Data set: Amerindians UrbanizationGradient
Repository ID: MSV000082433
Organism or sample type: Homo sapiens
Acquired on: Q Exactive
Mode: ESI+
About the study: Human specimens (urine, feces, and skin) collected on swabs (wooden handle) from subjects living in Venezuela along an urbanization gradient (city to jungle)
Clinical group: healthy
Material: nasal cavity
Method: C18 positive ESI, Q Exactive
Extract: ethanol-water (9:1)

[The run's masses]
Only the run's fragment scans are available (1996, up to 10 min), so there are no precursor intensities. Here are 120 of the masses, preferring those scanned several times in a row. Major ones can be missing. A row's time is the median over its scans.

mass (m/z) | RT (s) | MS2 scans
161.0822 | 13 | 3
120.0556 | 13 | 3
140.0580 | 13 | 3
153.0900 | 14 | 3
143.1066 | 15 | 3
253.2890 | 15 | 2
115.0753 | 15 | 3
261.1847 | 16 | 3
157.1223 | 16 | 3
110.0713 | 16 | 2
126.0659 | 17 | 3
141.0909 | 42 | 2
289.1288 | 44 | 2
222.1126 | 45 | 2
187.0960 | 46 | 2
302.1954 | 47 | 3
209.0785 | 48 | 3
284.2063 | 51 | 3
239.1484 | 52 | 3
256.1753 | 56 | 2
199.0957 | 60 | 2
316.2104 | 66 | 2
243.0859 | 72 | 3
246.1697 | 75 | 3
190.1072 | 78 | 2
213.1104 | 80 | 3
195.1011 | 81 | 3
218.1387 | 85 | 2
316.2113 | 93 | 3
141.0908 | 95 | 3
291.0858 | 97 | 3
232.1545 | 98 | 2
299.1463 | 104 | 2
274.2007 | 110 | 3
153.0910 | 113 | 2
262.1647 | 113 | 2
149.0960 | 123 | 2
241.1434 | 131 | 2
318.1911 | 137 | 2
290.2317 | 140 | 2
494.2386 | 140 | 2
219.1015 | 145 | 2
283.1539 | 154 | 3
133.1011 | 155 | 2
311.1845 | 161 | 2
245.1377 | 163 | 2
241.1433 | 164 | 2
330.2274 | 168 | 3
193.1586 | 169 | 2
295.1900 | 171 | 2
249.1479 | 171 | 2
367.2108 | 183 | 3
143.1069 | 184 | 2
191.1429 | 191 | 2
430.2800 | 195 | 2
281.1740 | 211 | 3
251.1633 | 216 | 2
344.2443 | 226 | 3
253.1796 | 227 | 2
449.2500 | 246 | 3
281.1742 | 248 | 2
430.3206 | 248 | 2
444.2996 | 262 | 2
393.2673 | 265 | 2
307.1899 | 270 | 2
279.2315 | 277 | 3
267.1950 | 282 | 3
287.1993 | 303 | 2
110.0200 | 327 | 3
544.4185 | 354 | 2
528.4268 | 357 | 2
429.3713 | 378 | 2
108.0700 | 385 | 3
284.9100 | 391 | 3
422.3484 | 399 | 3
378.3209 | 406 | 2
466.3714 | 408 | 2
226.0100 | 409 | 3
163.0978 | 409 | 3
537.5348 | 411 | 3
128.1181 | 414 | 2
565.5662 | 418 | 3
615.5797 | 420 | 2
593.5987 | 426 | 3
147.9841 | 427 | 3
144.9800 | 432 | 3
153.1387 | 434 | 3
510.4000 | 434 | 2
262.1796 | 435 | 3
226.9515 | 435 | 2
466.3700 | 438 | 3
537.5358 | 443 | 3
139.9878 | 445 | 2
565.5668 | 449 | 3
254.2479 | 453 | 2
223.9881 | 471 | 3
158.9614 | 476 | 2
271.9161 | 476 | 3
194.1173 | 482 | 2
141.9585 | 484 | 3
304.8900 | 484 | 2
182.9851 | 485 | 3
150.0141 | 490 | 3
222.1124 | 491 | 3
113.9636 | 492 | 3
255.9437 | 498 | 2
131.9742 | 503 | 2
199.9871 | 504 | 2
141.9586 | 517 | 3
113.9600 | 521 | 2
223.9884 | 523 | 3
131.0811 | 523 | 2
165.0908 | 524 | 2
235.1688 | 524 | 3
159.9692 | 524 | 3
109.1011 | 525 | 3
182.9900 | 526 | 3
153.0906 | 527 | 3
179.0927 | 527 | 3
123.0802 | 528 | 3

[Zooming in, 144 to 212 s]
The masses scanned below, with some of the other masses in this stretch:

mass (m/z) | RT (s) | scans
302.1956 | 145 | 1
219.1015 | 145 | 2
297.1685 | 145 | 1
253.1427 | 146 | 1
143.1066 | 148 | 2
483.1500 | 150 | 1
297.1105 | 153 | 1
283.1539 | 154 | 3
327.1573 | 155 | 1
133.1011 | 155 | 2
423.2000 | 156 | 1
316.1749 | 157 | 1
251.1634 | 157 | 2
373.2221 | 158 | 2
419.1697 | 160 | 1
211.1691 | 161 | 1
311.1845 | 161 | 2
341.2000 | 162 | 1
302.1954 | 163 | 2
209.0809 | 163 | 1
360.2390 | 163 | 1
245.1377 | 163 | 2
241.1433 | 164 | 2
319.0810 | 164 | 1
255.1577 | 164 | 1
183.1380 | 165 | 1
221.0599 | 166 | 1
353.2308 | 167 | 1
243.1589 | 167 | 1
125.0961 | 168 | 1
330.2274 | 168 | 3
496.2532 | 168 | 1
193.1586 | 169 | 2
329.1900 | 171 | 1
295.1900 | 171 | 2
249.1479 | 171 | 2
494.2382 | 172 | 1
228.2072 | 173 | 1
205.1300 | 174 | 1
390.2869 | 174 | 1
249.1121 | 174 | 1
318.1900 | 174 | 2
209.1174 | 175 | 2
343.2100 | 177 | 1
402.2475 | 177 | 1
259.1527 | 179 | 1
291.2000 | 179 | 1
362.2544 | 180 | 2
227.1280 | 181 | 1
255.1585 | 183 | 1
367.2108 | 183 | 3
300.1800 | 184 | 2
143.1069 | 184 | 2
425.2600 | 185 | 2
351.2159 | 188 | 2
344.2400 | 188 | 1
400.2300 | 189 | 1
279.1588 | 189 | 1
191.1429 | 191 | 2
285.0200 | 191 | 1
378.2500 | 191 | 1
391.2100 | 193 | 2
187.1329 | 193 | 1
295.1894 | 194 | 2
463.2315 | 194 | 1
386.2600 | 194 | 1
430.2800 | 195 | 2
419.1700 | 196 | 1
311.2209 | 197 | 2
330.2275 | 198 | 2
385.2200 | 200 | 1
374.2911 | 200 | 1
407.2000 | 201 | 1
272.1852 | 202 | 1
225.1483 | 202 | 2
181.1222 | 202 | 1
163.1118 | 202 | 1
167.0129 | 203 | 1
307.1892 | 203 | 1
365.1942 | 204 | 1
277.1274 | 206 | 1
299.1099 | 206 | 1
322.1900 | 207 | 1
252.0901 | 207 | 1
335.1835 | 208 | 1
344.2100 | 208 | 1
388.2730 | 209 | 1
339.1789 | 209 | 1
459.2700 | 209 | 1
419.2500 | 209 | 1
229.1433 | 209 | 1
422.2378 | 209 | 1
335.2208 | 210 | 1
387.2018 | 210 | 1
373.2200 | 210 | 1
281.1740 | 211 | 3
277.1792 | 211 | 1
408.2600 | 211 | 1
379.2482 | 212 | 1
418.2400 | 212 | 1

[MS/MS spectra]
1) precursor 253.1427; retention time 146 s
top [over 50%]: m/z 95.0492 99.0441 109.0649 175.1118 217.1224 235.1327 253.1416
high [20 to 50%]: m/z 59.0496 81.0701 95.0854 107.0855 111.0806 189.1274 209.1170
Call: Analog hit: artemisinin | CC1CCC2C(C)C(=O)OC3OC4(C)CCC1C32OO4 | [M+H-H2O]+ | delta -12.0000 | -C. Ion formula C14H21O4+. The link is tentative.
Annotated peaks:
- 59.0496 C3H7O+ (C11H14O3 lost)
- 81.0701 C6H9+ (C8H12O4 lost)
- 95.0492 C6H7O+ (C8H14O3 lost)
- 95.0854 C7H11+ (C7H10O4 lost)
- 107.0855 C8H11+ (C6H10O4 lost)
- 109.0649 C7H9O+ (C7H12O3 lost)
- 111.0806 C7H11O+ (C7H10O3 lost)
- 175.1118 C12H15O+ (C2H6O3 lost)
- 189.1274 C13H17O+ (CH2O2 + H2O lost)
- 217.1224 C14H17O2+ (2 H2O lost)
- 235.1327 C14H19O3+ (H2O lost)
- 253.1416 C14H21O4+ (precursor)

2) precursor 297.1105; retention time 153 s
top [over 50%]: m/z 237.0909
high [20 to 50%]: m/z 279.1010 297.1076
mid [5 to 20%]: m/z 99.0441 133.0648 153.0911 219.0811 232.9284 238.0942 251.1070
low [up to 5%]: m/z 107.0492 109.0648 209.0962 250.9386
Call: Ion C18H17O4+, likely [M+H]+ of C18H16O4; structure open. Estimated probability 0.92.
Possible structures for C18H16O4 [M+H]+ (probability):
- O=C1CCc2ccc(O)c(c2)Oc2ccc(cc2)C=CCO1: 18%
- O=C1CCc2ccc(O)c(c2)Oc2cccc(c2)C=CCO1: 12%
- other: 70%
Annotated peaks:
- 99.0441 C5H7O2+ (C13H10O2 lost)
- 109.0648 C7H9O+ (C11H8O3 lost)
- 133.0648 C9H9O+ (C9H8O3 lost)
- 219.0811 C16H11O+ (C2H6O3 lost)
- 237.0909 C16H13O2+ (C2H4O2 lost)
- 251.1070 C17H15O2+ (CH2O2 lost)
- 279.1010 C18H15O3+ (H2O lost)

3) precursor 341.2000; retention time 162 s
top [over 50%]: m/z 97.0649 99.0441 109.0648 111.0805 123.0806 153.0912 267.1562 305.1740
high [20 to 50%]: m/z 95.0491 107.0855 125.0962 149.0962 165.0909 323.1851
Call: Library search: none. No formula scored well. Fragments with one fitting formula: 107.0855 C8H11+.

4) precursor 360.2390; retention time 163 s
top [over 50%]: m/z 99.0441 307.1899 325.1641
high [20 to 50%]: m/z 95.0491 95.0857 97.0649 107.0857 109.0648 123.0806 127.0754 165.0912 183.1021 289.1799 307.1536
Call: Ion C18H34NO6+, likely [M+NH4]+ of C18H30O6; structure open. Estimated probability 0.81.
Annotated peaks:
- 95.0491 C6H7O+
- 95.0857 C7H11+
- 97.0649 C6H9O+
- 99.0441 C5H7O2+
- 107.0857 C8H11+
- 109.0648 C7H9O+
- 127.0754 C7H11O2+
- 165.0912 C10H13O2+
- 183.1021 C10H15O3+ (C8H19NO3 lost)
- 289.1799 C18H25O3+
- 307.1899 C18H27O4+ (2 H2O + NH3 lost)

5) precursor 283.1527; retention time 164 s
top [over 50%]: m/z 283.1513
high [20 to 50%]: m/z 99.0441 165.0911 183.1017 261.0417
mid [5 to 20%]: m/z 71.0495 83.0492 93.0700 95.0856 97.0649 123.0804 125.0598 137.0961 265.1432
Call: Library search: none. Formula candidates: C15H23O5+ 0.79. If C15H23O5+: assigned ions: 265.1432 C15H21O4+, 183.1017 C10H15O3+, 165.0911 C10H13O2+, 137.0961 C9H13O+, 125.0598 C7H9O2+, 99.0441 C5H7O2+, 97.0649 C6H9O+, 95.0856 C7H11+, 93.0700 C7H9+, 83.0492 C5H7O+, 71.0495 C4H7O+. Losses from the precursor: H2O to 265.1432, C6H10O4 to 137.0961.

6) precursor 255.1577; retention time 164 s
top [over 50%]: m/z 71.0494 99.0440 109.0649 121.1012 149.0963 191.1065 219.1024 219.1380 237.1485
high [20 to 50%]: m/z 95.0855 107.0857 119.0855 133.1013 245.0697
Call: Ion formula probably C14H23O4+. Estimated probability 0.83.
Possible structures for C14H22O4 [M+H]+ (probability):
- CC1CCC2C(C)OC3OC4(C)CCC1C32OO4: 31%
- C=C1C(=O)OC(CCCCCCCC)C1C(=O)O: 3%
- other: 66%
Annotated peaks:
- 71.0494 C4H7O+ (C10H16O3 lost)
- 95.0855 C7H11+ (C7H12O4 lost)
- 99.0440 C5H7O2+ (C9H16O2 lost)
- 107.0857 C8H11+ (C6H12O4 lost)
- 109.0649 C7H9O+ (C7H14O3 lost)
- 119.0855 C9H11+ (C5H12O4 lost)
- 149.0963 C10H13O+ (C4H10O3 lost)
- 191.1065 C12H15O2+
- 219.1380 C14H19O2+ (2 H2O lost)
- 237.1485 C14H21O3+ (H2O lost)

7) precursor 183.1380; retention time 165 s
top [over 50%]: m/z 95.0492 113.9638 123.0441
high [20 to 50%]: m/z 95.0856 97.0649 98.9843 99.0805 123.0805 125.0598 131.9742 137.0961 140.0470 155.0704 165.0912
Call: Ion C11H19O2+, likely [M+H]+ of C11H18O2; structure open. Estimated probability 0.76.
Annotated peaks:
- 95.0492 C6H7O+ (C5H12O lost)
- 95.0856 C7H11+ (C4H8O2 lost)
- 97.0649 C6H9O+ (C5H10O lost)
- 99.0805 C6H11O+ (C5H8O lost)
- 125.0598 C7H9O2+ (C4H10 lost)
- 137.0961 C9H13O+ (C2H6O lost)

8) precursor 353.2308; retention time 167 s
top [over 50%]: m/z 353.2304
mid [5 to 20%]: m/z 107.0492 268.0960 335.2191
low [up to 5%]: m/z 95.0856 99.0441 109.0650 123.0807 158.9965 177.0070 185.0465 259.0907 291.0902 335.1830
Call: Ion C18H34NaO5+, likely [M+Na]+ of C18H34O5; structure open. A better scan would help confirm this. Estimated probability 0.87.
Annotated peaks:
- 95.0856 C7H11+
- 99.0441 C5H7O2+
- 107.0492 C7H7O+
- 109.0650 C7H9O+
- 335.2191 C18H32NaO4+ (H2O lost)
- 353.2304 C18H34NaO5+ (precursor)

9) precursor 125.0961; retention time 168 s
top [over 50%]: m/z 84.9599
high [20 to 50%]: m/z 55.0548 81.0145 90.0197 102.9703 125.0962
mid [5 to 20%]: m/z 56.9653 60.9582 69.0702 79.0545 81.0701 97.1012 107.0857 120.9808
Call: Ion formula C8H13O+; adduct and structure open. Some main peaks are unassigned, so the spectrum may be mixed.

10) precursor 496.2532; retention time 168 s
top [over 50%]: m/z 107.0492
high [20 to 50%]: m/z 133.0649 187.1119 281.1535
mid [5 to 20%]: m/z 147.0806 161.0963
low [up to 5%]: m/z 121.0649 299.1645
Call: [M+NH4]+ of C25H34O9; a weak lead is OCC1OC(OC(CCc2ccc(O)cc2)CC(O)CCc2ccc(O)cc2)C(O)C(O)C1O or something close to it. Estimated probability 0.52.
Annotated peaks:
- 107.0492 C7H7O+
- 133.0649 C9H9O+
- 147.0806 C10H11O+
- 161.0963 C11H13O+
- 187.1119 C13H15O+

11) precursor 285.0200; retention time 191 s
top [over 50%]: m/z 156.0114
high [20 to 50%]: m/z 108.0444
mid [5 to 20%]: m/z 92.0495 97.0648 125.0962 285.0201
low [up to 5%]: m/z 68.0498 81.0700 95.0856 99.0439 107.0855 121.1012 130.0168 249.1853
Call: Likely Sulfachloropyridazine, Nc1ccc(S(=O)(=O)Nc2ccc(Cl)nn2)cc1 (C10H9ClN4O2S, [M+H]+). Estimated probability 0.86.
Possible structures for C10H9ClN4O2S [M+H]+ (probability):
- Sulfachloropyridazine, Nc1ccc(S(=O)(=O)Nc2ccc(Cl)nn2)cc1: 86%
- Sulfaclozine, Nc1ccc(S(=O)(=O)Nc2cncc(Cl)n2)cc1: 4%
- other: 10%
Annotated peaks:
- 92.0495 C6H6N+ (piece *c1ccc(N)cc1)
- 97.0648 C6H9O+ (C4HClN4OS lost)
- 99.0439 C5H7O2+ (C5H3ClN4S lost)
- 108.0444 C6H6NO+ (C4H4ClN3OS lost)
- 130.0168 C4H5ClN3+ (piece *Nc1ccc(Cl)nn1)
- 156.0114 C6H6NO2S+ (piece *S(=O)(=O)c1ccc(N)cc1)
- 285.0201 C10H10ClN4O2S+ (precursor)

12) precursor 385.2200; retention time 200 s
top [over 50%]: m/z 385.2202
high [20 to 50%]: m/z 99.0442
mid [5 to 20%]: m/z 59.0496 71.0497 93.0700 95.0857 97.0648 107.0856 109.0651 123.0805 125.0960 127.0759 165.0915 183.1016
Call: Ion formula C20H33O7+; adduct and structure open. This ion alone may not settle the call. Estimated probability 0.92.
Annotated peaks:
- 59.0496 C3H7O+
- 71.0497 C4H7O+
- 93.0700 C7H9+
- 95.0857 C7H11+
- 97.0648 C6H9O+
- 99.0442 C5H7O2+
- 107.0856 C8H11+
- 109.0651 C7H9O+
- 127.0759 C7H11O2+
- 165.0915 C10H13O2+
- 183.1016 C10H15O3+
- 385.2202 C20H33O7+ (precursor)

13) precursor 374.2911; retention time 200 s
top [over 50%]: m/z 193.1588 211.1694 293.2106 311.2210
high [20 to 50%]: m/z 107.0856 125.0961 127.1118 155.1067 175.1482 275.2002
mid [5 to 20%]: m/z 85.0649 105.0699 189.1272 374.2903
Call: Ion formula probably C20H40NO5+. This spectrum alone may not be enough to confirm it. Estimated probability 0.55.
Annotated peaks:
- 85.0649 C5H9O+
- 105.0699 C8H9+
- 107.0856 C8H11+
- 127.1118 C8H15O+
- 155.1067 C9H15O2+
- 175.1482 C13H19+
- 189.1272 C13H17O+
- 193.1588 C13H21O+
- 211.1694 C13H23O2+ (C7H17NO3 lost)
- 275.2002 C18H27O2+
- 293.2106 C18H29O3+
- 311.2210 C18H31O4+
- 374.2903 C20H40NO5+ (precursor)

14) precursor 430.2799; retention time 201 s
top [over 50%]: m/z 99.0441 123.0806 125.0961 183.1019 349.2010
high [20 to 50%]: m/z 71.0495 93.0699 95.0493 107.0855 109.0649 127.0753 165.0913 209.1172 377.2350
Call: Ion C22H40NO7+, likely [M+NH4]+ of C22H36O7; structure open. A better scan would help confirm this. Estimated probability 0.76.
Annotated peaks:
- 71.0495 C4H7O+
- 93.0699 C7H9+
- 95.0493 C6H7O+
- 99.0441 C5H7O2+
- 107.0855 C8H11+
- 109.0649 C7H9O+
- 127.0753 C7H11O2+
- 165.0913 C10H13O2+
- 183.1019 C10H15O3+
- 209.1172 C12H17O3+
- 349.2010 C20H29O5+

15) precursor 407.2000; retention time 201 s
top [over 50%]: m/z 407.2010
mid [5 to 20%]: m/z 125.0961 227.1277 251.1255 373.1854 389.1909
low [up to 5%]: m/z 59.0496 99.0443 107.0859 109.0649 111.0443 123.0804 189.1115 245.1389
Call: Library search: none. Formula candidates: C17H31N2O9+ 0.18. Losses from the precursor: H2O to 389.1909. Fragments with one fitting formula: 111.0443 C6H7O2+, 107.0859 C8H11+, 59.0496 C3H7O+.

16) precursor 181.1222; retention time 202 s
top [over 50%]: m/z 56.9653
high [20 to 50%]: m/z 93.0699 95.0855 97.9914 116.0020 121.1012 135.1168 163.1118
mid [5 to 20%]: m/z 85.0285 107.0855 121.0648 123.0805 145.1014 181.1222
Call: Ion formula C11H17O2+; adduct and structure open. Estimated probability 1.00.
Annotated peaks:
- 85.0285 C4H5O2+ (C7H12 lost)
- 93.0699 C7H9+ (C4H8O2 lost)
- 95.0855 C7H11+ (C4H6O2 lost)
- 107.0855 C8H11+ (C3H6O2 lost)
- 121.0648 C8H9O+ (C3H8O lost)
- 135.1168 C10H15+ (CH2O2 lost)
- 145.1014 C11H13+ (2 H2O lost)
- 163.1118 C11H15O+ (H2O lost)
- 181.1222 C11H17O2+ (precursor)

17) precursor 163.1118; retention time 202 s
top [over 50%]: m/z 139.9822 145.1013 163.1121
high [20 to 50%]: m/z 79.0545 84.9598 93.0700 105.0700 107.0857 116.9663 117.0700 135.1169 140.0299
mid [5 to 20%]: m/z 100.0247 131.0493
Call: Ion formula C11H15O+; adduct and structure open. Estimated probability 1.00.
Annotated peaks:
- 79.0545 C6H7+ (C5H8O lost)
- 93.0700 C7H9+ (C4H6O lost)
- 105.0700 C8H9+ (C3H6O lost)
- 107.0857 C8H11+ (C3H4O lost)
- 117.0700 C9H9+ (C2H6O lost)
- 135.1169 C10H15+ (CO lost)
- 145.1013 C11H13+ (H2O lost)
- 163.1121 C11H15O+ (precursor)

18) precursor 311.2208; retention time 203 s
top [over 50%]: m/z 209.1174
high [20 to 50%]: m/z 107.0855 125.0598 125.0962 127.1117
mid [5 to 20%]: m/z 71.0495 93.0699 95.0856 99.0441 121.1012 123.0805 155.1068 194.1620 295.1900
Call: Ion formula probably C18H31O4+. A better scan would help confirm this. Estimated probability 0.88.
Annotated peaks:
- 71.0495 C4H7O+
- 93.0699 C7H9+
- 95.0856 C7H11+
- 99.0441 C5H7O2+
- 107.0855 C8H11+
- 125.0598 C7H9O2+ (C11H22O2 lost)
- 127.1117 C8H15O+ (C10H16O3 lost)
- 155.1068 C9H15O2+ (C9H16O2 lost)
- 209.1174 C12H17O3+ (C6H14O lost)
- 295.1900 C17H27O4+ (CH4 lost)

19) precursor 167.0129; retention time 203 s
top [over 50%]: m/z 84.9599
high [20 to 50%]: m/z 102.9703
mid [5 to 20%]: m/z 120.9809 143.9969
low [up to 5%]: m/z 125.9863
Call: Reads as inorganic or metal-containing ion. Estimated probability 0.80.

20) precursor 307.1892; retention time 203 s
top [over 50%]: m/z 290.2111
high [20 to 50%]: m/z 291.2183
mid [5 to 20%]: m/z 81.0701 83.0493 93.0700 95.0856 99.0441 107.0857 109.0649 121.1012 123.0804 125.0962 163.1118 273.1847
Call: Ion formula probably C18H27O4+. A better scan would help confirm this. Estimated probability 0.61.
Annotated peaks:
- 81.0701 C6H9+
- 83.0493 C5H7O+
- 93.0700 C7H9+
- 95.0856 C7H11+
- 99.0441 C5H7O2+
- 107.0857 C8H11+
- 109.0649 C7H9O+ (C11H18O3 lost)
- 163.1118 C11H15O+ (C7H12O3 lost)

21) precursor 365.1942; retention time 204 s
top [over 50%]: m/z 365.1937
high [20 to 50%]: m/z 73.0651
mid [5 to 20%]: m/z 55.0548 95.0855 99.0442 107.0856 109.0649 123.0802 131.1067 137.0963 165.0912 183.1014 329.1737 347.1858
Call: Ion formula probably C20H29O6+. A better scan would help confirm this. Estimated probability 0.87.
Possible structures for C20H28O6 [M+H]+ (probability):
- Amarolide, CC1CC(O)C(=O)C2(C)C1CC1OC(=O)CC3C(C)C(=O)C(O)C2C13C: 7%
- CC12CCCC3(C)C1C(CC1(CO1)C31CCC3(COC(O)C3)O1)OC2=O: 3%
- other: 90%
Annotated peaks:
- 55.0548 C4H7+
- 73.0651 C4H9O+
- 95.0855 C7H11+
- 99.0442 C5H7O2+
- 107.0856 C8H11+
- 109.0649 C7H9O+
- 131.1067 C7H15O2+
- 137.0963 C9H13O+
- 165.0912 C10H13O2+
- 183.1014 C10H15O3+ (C10H14O3 lost)
- 329.1737 C20H25O4+ (2 H2O lost)
- 347.1858 C20H27O5+ (H2O lost)
- 365.1937 C20H29O6+ (precursor)

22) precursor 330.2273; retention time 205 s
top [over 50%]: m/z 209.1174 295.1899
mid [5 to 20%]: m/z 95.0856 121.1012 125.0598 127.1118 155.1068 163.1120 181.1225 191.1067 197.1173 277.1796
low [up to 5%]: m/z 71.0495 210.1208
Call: Ion C17H32NO5+, likely [M+NH4]+ of C17H28O5; structure open. Some main peaks are unassigned, so the spectrum may be mixed.

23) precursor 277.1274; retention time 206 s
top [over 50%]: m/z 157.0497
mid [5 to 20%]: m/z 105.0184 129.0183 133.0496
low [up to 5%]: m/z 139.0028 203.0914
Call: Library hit: Triethyl citrate; C12H20O7; [M+H]+; CCOC(=O)CC(O)(CC(=O)OCC)C(=O)OCC.
Annotated peaks:
- 105.0184 C3H5O4+ (C9H16O3 lost)
- 129.0183 C5H5O4+ (C7H16O3 lost)
- 133.0496 C5H9O4+ (C7H12O3 lost)
- 157.0497 C7H9O4+ (C5H12O3 lost)
- 203.0914 C9H15O5+ (C3H6O2 lost)

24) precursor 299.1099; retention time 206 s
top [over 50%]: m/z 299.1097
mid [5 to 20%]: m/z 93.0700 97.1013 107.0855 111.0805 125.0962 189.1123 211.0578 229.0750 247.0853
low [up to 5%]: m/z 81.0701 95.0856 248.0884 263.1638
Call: Comes out with scan 23, and the two masses fit one molecule, C12H20O7, as [M+H]+ there and [M+Na]+ here. That would make the ion C12H20NaO7+.
Annotated peaks:
- 81.0701 C6H9+
- 93.0700 C7H9+
- 95.0856 C7H11+
- 97.1013 C7H13+
- 107.0855 C8H11+ (C4H9NaO7 lost)
- 111.0805 C7H11O+ (C5H9NaO6 lost)
- 189.1123 C9H17O4+ (C3H3NaO3 lost)
- 211.0578 C8H12NaO5+ (C4H8O2 lost)
- 299.1097 C12H20NaO7+ (precursor)

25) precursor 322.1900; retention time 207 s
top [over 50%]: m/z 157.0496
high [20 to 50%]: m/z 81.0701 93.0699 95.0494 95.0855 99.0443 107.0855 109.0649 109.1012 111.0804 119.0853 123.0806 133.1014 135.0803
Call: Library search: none. No formula scored well. Fragments with one fitting formula: 119.0853 C9H11+, 109.1012 C8H13+, 107.0855 C8H11+, 99.0443 C5H7O2+, 95.0855 C7H11+, 95.0494 C6H7O+, 93.0699 C7H9+, 81.0701 C6H9+.

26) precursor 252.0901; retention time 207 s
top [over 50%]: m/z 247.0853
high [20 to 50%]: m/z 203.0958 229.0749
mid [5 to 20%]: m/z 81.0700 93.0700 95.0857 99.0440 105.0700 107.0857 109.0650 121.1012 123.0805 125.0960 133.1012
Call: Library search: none. No formula scored well. Fragments with one fitting formula: 107.0857 C8H11+, 105.0700 C8H9+, 95.0857 C7H11+, 93.0700 C7H9+, 81.0700 C6H9+.

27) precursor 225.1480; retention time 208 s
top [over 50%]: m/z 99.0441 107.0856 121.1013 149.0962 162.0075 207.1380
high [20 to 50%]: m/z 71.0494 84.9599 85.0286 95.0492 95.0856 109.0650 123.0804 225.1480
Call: Ion C13H21O3+, likely [M+H]+ of C13H20O3; structure open. Estimated probability 0.81.
Annotated peaks:
- 71.0494 C4H7O+ (C9H14O2 lost)
- 85.0286 C4H5O2+ (C9H16O lost)
- 95.0492 C6H7O+ (C7H14O2 lost)
- 95.0856 C7H11+ (C6H10O3 lost)
- 99.0441 C5H7O2+ (C8H14O lost)
- 107.0856 C8H11+ (C5H10O3 lost)
- 109.0650 C7H9O+ (C6H12O2 lost)
- 149.0962 C10H13O+ (C3H8O2 lost)
- 207.1380 C13H19O2+ (H2O lost)
- 225.1480 C13H21O3+ (precursor)

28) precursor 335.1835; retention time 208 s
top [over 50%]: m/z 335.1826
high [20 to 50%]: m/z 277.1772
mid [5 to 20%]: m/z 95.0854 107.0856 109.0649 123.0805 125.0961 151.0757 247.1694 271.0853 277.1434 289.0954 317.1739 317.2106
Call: Ion formula probably C17H28NaO5+. This ion alone may not settle the call. Estimated probability 0.81.
Annotated peaks:
- 95.0854 C7H11+
- 107.0856 C8H11+
- 109.0649 C7H9O+
- 151.0757 C9H11O2+ (C8H17NaO3 lost)
- 247.1694 C16H23O2+
- 277.1772 C15H26NaO3+ (C2H2O2 lost)
- 317.1739 C17H26NaO4+ (H2O lost)
- 335.1826 C17H28NaO5+ (precursor)

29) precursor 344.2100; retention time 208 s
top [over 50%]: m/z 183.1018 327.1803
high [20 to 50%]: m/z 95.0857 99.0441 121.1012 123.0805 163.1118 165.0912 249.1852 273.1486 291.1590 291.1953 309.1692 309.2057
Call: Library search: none. No formula scored well. Fragments with one fitting formula: 95.0857 C7H11+.

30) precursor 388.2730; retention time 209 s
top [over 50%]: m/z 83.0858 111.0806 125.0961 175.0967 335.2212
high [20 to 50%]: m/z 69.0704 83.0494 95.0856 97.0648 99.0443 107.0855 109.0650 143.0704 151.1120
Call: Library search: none. No formula scored well. Fragments with one fitting formula: 107.0855 C8H11+, 95.0856 C7H11+, 83.0858 C6H11+, 69.0704 C5H9+.

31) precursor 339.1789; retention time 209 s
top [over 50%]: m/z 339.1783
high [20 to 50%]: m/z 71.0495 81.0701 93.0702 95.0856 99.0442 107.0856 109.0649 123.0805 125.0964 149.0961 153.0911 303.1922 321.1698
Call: Ion formula probably C18H27O6+. Estimated probability 0.81.
Annotated peaks:
- 71.0495 C4H7O+
- 81.0701 C6H9+
- 93.0702 C7H9+
- 95.0856 C7H11+
- 99.0442 C5H7O2+
- 107.0856 C8H11+
- 109.0649 C7H9O+
- 149.0961 C10H13O+ (C8H14O5 lost)
- 153.0911 C9H13O2+ (C9H14O4 lost)
- 321.1698 C18H25O5+ (H2O lost)
- 339.1783 C18H27O6+ (precursor)

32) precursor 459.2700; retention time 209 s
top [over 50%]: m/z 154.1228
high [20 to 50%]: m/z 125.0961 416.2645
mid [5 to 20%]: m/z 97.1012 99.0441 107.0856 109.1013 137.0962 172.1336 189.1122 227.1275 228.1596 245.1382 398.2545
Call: Ion C22H39N2O8+, likely [M+H]+ of C22H38N2O8; structure open. Estimated probability 0.92.
Annotated peaks:
- 97.1012 C7H13+
- 99.0441 C5H7O2+
- 107.0856 C8H11+
- 109.1013 C8H13+
- 137.0962 C9H13O+
- 154.1228 C9H16NO+
- 172.1336 C9H18NO2+
- 189.1122 C9H17O4+
- 227.1275 C12H19O4+
- 228.1596 C12H22NO3+
- 245.1382 C12H21O5+
- 398.2545 C21H36NO6+ (CH3NO2 lost)
- 416.2645 C21H38NO7+ (HNCO lost)

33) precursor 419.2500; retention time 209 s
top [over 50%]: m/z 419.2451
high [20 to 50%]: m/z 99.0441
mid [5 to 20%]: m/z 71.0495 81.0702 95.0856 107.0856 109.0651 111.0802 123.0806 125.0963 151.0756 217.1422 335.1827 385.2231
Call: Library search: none. No formula scored well. Fragments with one fitting formula: 109.0651 C7H9O+, 107.0856 C8H11+, 95.0856 C7H11+, 81.0702 C6H9+, 71.0495 C4H7O+.

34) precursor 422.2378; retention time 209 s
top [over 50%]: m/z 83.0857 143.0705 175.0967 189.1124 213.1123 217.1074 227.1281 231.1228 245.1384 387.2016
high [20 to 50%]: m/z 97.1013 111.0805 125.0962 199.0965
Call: Ion formula probably C19H36NO9+.
Annotated peaks:
- 83.0857 C6H11+
- 97.1013 C7H13+
- 111.0805 C7H11O+
- 143.0705 C7H11O3+
- 175.0967 C8H15O4+
- 189.1124 C9H17O4+
- 199.0965 C10H15O4+
- 213.1123 C11H17O4+
- 217.1074 C10H17O5+
- 227.1281 C12H19O4+ (C7H17NO5 lost)
- 231.1228 C11H19O5+ (C8H17NO4 lost)
- 245.1384 C12H21O5+ (C7H15NO4 lost)
- 387.2016 C19H31O8+ (H2O + NH3 lost)

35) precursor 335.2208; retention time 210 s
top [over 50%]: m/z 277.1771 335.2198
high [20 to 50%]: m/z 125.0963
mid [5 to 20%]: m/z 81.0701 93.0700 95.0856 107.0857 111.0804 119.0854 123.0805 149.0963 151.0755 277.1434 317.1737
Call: Ion formula C20H31O4+; adduct and structure open. A better scan would help confirm this. Estimated probability 0.98.
Annotated peaks:
- 81.0701 C6H9+
- 93.0700 C7H9+
- 95.0856 C7H11+
- 107.0857 C8H11+
- 111.0804 C7H11O+
- 119.0854 C9H11+
- 149.0963 C10H13O+ (C10H18O3 lost)
- 151.0755 C9H11O2+ (C11H20O2 lost)
- 277.1434 C16H21O4+ (C4H10 lost)
- 335.2198 C20H31O4+ (precursor)

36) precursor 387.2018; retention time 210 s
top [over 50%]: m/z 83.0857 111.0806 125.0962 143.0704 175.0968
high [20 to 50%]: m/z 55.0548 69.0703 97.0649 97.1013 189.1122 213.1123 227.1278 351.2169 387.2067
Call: Ion C19H31O8+, likely [M+H]+ of C19H30O8; structure open. Estimated probability 0.77.
Annotated peaks:
- 55.0548 C4H7+
- 69.0703 C5H9+
- 83.0857 C6H11+
- 97.0649 C6H9O+
- 97.1013 C7H13+
- 111.0806 C7H11O+
- 143.0704 C7H11O3+
- 175.0968 C8H15O4+
- 189.1122 C9H17O4+ (C10H14O4 lost)
- 213.1123 C11H17O4+ (C8H14O4 lost)
- 227.1278 C12H19O4+ (C7H12O4 lost)

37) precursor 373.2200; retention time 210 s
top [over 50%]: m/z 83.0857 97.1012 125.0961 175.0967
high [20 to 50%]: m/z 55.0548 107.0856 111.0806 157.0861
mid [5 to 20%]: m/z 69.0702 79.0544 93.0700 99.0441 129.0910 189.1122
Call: Ion formula probably C19H33O7+. Estimated probability 0.88.
Annotated peaks:
- 55.0548 C4H7+
- 69.0702 C5H9+
- 79.0544 C6H7+
- 83.0857 C6H11+
- 93.0700 C7H9+
- 97.1012 C7H13+
- 99.0441 C5H7O2+
- 107.0856 C8H11+
- 111.0806 C7H11O+
- 129.0910 C7H13O2+
- 157.0861 C8H13O3+
- 175.0967 C8H15O4+ (C11H18O3 lost)
- 189.1122 C9H17O4+ (C10H16O3 lost)

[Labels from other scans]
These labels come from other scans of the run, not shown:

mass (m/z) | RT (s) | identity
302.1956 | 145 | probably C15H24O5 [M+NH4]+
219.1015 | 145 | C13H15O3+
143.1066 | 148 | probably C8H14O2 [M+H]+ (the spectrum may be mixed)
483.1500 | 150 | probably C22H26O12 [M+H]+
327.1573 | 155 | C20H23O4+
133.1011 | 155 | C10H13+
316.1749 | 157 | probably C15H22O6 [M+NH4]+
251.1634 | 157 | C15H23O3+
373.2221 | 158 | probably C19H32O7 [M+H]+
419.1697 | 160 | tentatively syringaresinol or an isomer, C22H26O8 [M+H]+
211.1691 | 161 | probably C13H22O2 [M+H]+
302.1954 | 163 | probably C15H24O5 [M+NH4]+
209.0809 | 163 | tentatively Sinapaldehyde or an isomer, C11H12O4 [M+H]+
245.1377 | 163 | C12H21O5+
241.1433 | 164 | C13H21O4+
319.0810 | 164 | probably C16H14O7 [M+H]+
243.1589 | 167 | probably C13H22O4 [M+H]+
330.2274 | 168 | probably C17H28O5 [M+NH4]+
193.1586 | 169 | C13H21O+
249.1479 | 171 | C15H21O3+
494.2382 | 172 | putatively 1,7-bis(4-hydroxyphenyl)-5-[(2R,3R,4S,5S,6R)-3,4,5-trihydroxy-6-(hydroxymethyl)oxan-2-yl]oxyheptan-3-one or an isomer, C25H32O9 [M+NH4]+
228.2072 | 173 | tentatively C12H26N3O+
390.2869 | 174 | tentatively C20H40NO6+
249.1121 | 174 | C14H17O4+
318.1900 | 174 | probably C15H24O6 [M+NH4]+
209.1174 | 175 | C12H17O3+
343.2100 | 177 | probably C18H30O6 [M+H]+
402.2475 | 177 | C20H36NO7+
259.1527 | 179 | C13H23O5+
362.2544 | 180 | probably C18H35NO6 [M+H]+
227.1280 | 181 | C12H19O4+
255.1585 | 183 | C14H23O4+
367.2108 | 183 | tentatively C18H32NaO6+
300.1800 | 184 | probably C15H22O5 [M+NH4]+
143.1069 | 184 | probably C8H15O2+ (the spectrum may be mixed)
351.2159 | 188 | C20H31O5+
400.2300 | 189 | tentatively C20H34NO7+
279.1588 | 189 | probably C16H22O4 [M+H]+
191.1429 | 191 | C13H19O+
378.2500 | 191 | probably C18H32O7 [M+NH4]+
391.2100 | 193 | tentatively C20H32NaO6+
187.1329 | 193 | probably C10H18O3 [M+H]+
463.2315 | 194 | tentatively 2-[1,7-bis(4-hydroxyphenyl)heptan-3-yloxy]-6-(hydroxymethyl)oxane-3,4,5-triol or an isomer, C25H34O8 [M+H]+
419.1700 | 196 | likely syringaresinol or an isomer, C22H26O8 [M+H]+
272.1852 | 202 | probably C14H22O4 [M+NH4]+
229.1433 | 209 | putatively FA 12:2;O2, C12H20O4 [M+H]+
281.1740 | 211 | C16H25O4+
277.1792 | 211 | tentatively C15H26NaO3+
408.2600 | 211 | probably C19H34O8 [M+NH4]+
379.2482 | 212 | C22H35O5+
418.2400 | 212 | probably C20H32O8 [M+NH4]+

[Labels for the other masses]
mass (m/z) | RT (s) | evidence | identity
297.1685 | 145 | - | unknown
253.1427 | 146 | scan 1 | C14H21O4+
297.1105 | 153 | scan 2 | probably C18H16O4 [M+H]+
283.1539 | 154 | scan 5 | unknown
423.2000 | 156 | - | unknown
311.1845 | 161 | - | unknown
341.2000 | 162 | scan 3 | unknown
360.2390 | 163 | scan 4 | probably C18H30O6 [M+NH4]+
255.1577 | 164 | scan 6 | tentatively C14H23O4+
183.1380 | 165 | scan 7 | probably C11H18O2 [M+H]+
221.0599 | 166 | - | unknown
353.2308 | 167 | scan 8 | probably C18H34O5 [M+Na]+
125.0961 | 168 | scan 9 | probably C8H13O+ (the spectrum may be mixed)
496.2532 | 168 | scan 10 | tentatively OCC1OC(OC(CCc2ccc(O)cc2)CC(O)CCc2ccc(O)cc2)C(O)C(O)C1O or an isomer, C25H34O9 [M+NH4]+
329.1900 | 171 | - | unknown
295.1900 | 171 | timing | probably [M+H-H2O]+ of the molecule that gives 330.2274 (C17H28O5)
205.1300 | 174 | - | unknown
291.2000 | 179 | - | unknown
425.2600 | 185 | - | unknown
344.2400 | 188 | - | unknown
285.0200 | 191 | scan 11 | likely Sulfachloropyridazine, C10H9ClN4O2S [M+H]+, often an added standard
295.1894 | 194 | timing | probably [M+H-H2O]+ of the molecule that gives 330.2275 (C17H28O5)
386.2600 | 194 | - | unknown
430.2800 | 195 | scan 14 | probably C22H36O7 [M+NH4]+
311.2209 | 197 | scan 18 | tentatively C18H31O4+
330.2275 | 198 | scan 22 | probably C17H28O5 [M+NH4]+ (the spectrum may be mixed)
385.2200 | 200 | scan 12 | probably C20H33O7+
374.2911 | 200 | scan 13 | tentatively C20H40NO5+
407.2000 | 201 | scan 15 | unknown
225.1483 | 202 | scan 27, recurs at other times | probably C13H20O3 [M+H]+ (perhaps background, or a peak's tail)
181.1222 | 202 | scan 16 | C11H17O2+
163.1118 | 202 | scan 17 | C11H15O+
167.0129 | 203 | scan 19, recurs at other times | probably an inorganic or metal-containing ion (perhaps background, or a peak's tail)
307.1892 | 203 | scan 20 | tentatively C18H27O4+
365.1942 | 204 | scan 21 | tentatively C20H29O6+
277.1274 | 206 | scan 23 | putatively Triethyl citrate, C12H20O7 [M+H]+, usually a lab contaminant
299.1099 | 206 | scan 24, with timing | probably [M+Na]+ of the molecule that gives 277.1274 (putatively Triethyl citrate), usually a lab contaminant
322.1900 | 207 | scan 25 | unknown
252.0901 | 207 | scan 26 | unknown
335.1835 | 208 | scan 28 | tentatively C17H28NaO5+
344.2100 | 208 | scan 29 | unknown
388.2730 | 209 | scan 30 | unknown
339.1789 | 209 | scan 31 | tentatively C18H27O6+
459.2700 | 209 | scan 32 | probably C22H38N2O8 [M+H]+
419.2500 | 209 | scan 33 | unknown
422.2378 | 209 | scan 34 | tentatively C19H36NO9+
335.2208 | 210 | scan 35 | probably C20H31O4+
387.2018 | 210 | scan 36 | probably C19H30O8 [M+H]+
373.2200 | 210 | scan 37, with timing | probably [M+H-H2O]+ of the molecule that gives 408.2600 (C19H34O8)

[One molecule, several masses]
- At 168 s, 2 masses probably come from one molecule, C17H28O5: 330.2274 [M+NH4]+ and 295.1900 [M+H-H2O]+.
- At 198 s, 2 masses probably come from one molecule, C17H28O5: 330.2275 [M+NH4]+ and 295.1894 [M+H-H2O]+.
- At 206 s, 2 masses probably come from one molecule, putatively Triethyl citrate (C12H20O7), usually a lab contaminant: 277.1274 [M+H]+ and 299.1099 [M+Na]+.
- At 211 s, 2 masses probably come from one molecule, C19H34O8: 408.2600 [M+NH4]+ and 373.2200 [M+H-H2O]+.